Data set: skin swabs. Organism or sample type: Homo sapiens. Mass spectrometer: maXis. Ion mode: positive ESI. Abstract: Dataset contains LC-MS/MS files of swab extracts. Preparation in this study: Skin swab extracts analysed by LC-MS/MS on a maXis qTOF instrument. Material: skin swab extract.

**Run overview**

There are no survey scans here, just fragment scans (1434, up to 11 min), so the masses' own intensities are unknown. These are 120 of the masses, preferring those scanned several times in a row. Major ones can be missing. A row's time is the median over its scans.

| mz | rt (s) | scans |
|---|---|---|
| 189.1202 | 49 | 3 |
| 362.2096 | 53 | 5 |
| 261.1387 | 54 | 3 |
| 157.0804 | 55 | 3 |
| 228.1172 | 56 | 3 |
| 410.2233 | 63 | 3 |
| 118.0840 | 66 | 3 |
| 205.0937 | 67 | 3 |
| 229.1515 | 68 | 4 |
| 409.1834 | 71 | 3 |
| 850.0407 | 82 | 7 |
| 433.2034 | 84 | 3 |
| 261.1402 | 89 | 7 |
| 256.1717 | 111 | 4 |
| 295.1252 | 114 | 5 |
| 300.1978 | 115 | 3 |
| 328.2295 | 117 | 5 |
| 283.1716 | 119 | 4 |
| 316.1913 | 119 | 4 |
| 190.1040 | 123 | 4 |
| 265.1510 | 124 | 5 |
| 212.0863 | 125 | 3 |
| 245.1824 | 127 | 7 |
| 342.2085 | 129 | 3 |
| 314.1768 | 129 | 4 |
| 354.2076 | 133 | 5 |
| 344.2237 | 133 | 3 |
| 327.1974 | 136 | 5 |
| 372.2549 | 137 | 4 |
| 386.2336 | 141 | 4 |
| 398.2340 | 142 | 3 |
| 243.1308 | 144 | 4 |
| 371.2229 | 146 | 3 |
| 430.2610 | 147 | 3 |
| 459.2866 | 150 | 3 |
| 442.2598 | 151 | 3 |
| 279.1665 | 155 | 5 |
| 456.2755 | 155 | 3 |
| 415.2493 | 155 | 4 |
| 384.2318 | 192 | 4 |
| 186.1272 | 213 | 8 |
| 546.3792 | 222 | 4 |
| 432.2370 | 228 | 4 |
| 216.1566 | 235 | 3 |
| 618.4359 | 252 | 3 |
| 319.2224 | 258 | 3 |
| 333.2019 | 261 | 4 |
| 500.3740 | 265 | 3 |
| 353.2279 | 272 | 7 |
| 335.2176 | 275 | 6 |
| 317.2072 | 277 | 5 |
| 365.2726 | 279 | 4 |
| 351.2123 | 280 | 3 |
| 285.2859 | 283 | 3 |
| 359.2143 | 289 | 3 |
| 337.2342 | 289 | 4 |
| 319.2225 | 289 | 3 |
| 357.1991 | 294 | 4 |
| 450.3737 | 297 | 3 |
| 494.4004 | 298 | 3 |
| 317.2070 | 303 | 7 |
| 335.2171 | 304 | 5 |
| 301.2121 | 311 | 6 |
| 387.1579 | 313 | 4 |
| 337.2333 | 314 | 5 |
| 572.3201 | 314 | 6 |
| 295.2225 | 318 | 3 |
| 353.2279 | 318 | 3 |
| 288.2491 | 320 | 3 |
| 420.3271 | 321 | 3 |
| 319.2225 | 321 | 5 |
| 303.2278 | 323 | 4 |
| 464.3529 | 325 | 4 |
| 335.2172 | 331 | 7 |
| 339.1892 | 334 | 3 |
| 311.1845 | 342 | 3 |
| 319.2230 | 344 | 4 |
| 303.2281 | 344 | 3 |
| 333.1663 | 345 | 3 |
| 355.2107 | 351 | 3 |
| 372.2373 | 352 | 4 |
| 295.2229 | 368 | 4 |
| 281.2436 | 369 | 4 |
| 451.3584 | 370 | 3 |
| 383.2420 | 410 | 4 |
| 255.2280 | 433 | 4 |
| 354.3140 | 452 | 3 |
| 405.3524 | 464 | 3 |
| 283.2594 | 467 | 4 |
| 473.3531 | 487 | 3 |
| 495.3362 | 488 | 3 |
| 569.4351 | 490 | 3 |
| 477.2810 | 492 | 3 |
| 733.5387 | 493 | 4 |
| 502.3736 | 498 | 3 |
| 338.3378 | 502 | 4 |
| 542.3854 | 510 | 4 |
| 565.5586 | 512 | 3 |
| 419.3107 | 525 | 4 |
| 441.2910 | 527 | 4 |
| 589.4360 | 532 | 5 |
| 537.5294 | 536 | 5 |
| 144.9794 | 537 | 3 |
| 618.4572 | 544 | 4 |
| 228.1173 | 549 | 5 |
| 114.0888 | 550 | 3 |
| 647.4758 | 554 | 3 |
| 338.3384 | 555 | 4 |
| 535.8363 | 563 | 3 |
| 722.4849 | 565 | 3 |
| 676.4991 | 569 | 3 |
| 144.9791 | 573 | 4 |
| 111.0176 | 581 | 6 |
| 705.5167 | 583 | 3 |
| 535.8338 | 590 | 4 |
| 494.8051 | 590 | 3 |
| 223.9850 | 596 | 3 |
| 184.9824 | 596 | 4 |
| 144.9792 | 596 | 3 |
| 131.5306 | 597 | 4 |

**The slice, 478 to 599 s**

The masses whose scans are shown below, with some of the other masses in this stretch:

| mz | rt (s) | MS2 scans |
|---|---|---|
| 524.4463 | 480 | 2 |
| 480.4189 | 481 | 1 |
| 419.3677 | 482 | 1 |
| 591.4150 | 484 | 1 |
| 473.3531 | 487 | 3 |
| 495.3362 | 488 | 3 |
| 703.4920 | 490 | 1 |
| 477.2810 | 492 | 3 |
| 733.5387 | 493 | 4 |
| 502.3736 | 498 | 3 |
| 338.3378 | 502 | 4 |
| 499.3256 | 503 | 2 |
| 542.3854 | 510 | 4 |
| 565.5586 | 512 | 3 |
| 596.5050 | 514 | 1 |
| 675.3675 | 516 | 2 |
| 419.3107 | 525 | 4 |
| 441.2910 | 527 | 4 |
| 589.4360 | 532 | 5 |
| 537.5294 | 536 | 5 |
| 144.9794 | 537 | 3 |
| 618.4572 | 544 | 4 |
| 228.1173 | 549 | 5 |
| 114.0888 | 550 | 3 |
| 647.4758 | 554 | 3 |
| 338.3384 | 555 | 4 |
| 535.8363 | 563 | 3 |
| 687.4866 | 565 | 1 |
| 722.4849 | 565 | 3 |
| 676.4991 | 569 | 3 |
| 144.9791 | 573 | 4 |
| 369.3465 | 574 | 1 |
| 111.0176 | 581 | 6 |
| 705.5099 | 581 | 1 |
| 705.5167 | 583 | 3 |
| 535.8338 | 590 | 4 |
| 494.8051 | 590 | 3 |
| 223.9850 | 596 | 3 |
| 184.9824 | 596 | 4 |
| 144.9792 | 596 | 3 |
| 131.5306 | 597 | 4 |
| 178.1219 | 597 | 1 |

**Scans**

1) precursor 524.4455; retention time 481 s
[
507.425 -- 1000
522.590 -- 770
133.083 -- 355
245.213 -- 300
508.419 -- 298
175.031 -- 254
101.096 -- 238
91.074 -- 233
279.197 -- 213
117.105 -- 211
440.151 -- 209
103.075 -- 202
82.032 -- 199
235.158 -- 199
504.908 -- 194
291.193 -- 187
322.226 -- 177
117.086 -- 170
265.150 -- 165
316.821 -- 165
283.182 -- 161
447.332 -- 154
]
Tentative composition C28H62NO7+. Another ion of the same compound would help confirm this.

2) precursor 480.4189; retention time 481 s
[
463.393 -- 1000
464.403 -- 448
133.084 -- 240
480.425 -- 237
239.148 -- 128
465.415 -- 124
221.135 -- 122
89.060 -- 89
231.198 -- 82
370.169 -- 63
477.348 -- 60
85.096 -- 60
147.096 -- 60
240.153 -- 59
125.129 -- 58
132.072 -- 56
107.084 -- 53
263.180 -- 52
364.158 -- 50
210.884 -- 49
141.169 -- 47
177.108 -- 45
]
Precursor loses NH3 to 463.393. By mass alone: 89.060 C4H9O2+. No confident formula. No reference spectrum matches.

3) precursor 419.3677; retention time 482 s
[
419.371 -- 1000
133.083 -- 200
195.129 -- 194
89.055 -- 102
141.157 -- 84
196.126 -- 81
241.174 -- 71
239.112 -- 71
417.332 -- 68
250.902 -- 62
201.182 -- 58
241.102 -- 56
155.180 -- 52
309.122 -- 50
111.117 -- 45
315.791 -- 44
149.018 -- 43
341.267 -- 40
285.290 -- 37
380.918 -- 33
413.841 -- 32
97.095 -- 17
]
Tentative composition C24H51O5+. This scan alone may not settle the call.

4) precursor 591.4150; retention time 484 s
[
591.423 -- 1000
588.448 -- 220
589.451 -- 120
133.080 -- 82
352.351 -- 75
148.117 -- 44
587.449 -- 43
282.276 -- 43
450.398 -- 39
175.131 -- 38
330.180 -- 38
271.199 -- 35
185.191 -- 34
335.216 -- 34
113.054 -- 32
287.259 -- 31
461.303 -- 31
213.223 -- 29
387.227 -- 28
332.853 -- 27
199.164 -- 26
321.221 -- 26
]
Precursor loses C2H8NO4P to 450.398. No confident formula. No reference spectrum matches.

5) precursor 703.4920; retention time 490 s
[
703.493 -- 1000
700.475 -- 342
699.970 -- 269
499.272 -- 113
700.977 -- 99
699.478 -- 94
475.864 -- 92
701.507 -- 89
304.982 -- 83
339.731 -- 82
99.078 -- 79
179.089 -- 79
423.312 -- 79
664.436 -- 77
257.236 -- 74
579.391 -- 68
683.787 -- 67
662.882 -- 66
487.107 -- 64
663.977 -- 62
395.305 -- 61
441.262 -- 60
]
Composition C36H72NaO11+; not identified further. Another ion of the same compound would help confirm this.

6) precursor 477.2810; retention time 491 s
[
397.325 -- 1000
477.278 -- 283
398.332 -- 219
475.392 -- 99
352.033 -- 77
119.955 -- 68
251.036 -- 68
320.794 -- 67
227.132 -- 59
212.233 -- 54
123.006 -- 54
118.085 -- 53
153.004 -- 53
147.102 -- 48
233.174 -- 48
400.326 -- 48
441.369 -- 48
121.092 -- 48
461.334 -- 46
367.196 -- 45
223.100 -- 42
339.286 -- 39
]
Precursor loses SO3 to 397.325. By mass alone: 118.085 C5H12NO2+. No confident formula. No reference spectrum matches.

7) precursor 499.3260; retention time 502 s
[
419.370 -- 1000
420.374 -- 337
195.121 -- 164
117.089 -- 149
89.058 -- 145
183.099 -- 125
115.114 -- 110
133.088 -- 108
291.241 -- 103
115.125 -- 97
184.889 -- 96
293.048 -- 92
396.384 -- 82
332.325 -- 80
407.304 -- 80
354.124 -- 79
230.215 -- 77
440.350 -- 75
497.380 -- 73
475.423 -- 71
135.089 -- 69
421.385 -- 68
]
Precursor loses SO3 to 419.370. By mass alone: 89.058 C4H9O2+. No confident formula. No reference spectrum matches.

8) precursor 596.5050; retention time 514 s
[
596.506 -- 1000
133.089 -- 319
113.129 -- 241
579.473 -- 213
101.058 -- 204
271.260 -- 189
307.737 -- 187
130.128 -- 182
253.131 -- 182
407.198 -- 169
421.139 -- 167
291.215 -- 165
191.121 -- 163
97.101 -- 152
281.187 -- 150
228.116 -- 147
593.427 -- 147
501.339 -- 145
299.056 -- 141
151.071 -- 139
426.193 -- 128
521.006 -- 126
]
Tentative composition C32H70NO8+. This scan alone may not settle the call.

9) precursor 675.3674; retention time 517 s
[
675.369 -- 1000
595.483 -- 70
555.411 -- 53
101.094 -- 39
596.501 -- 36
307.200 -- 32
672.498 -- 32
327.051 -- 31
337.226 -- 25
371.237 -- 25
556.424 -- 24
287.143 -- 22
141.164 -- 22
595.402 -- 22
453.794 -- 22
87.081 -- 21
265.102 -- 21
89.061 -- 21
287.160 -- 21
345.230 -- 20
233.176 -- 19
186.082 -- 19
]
By mass alone: 141.164 C10H21+, 89.061 C4H9O2+. No confident formula. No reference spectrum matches.

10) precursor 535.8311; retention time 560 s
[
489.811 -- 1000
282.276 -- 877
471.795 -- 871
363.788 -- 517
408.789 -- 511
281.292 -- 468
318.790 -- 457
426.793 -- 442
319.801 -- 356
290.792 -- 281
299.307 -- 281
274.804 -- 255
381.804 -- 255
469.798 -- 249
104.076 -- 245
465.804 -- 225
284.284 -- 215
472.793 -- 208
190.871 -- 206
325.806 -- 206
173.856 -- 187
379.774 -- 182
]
No confident formula. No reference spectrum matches.

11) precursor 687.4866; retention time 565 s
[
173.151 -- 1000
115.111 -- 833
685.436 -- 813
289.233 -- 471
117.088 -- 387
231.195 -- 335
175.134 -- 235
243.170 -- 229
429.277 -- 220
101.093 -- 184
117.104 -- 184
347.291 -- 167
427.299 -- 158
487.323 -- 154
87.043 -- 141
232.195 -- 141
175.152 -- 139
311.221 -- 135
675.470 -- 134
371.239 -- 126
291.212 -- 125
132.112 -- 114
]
By mass alone: 132.112 C5H14N3O+, 117.104 C5H13N2O+, 87.043 C4H7O2+. No confident formula. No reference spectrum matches.

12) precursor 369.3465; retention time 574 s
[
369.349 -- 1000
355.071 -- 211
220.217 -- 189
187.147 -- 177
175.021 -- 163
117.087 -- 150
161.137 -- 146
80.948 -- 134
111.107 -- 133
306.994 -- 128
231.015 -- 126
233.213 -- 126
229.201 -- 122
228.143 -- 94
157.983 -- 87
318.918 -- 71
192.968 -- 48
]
Tentative composition C27H45+. This scan alone may not settle the call.

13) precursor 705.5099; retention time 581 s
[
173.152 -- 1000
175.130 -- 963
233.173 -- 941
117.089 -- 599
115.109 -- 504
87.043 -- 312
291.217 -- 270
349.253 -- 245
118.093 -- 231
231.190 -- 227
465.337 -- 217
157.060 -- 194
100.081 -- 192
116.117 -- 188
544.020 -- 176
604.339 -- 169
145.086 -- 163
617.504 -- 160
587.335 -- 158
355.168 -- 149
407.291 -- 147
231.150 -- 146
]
By mass alone: 116.117 C5H14N3+, 87.043 C4H7O2+. No confident formula. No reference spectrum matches.

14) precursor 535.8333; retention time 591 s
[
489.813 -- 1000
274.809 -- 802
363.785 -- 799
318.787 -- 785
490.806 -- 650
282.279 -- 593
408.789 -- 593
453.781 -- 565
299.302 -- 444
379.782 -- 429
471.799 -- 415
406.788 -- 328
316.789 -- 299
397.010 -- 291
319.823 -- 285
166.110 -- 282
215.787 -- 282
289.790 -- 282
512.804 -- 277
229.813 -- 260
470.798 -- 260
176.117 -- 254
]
Precursor loses C5H7NO3 to 406.788. No confident formula. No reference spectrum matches.

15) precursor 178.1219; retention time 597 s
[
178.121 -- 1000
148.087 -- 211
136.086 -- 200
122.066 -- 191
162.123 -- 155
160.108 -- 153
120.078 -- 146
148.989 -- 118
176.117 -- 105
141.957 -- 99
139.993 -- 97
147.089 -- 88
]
Tentative composition C11H16NO+. This scan alone may not settle the call.

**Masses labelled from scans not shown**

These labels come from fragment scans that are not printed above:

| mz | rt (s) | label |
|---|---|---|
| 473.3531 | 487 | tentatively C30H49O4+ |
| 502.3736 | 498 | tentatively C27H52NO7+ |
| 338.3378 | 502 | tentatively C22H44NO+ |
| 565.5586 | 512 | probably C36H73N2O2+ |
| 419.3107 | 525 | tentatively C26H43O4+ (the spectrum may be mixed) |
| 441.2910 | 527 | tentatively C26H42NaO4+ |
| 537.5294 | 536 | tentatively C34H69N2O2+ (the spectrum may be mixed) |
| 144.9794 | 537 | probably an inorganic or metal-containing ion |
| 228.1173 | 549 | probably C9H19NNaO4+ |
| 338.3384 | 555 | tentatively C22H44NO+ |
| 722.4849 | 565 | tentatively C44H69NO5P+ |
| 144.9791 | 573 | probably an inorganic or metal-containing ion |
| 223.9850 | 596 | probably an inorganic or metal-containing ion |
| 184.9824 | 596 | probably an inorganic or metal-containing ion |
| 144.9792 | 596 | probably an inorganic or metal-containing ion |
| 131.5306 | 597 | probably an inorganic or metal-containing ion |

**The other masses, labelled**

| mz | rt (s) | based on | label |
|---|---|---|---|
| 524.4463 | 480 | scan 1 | tentatively C28H62NO7+ |
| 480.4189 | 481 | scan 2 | unassigned |
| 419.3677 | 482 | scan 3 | tentatively C24H51O5+ |
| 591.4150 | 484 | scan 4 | unassigned |
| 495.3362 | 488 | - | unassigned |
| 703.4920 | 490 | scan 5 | probably C36H72NaO11+ |
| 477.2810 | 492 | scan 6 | unassigned |
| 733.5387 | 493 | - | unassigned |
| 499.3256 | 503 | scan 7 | unassigned |
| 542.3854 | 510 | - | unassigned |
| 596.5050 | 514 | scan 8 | tentatively C32H70NO8+ |
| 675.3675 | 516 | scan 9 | unassigned |
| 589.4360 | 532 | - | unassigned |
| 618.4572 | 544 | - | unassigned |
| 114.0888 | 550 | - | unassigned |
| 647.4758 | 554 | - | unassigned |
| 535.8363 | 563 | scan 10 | unassigned |
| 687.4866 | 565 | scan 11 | unassigned |
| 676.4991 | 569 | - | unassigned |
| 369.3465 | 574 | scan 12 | tentatively C27H45+ |
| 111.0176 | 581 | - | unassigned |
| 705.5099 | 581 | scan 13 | unassigned |
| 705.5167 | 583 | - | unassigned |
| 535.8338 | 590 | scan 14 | unassigned |
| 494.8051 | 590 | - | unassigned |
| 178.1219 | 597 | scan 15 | tentatively C11H16NO+ |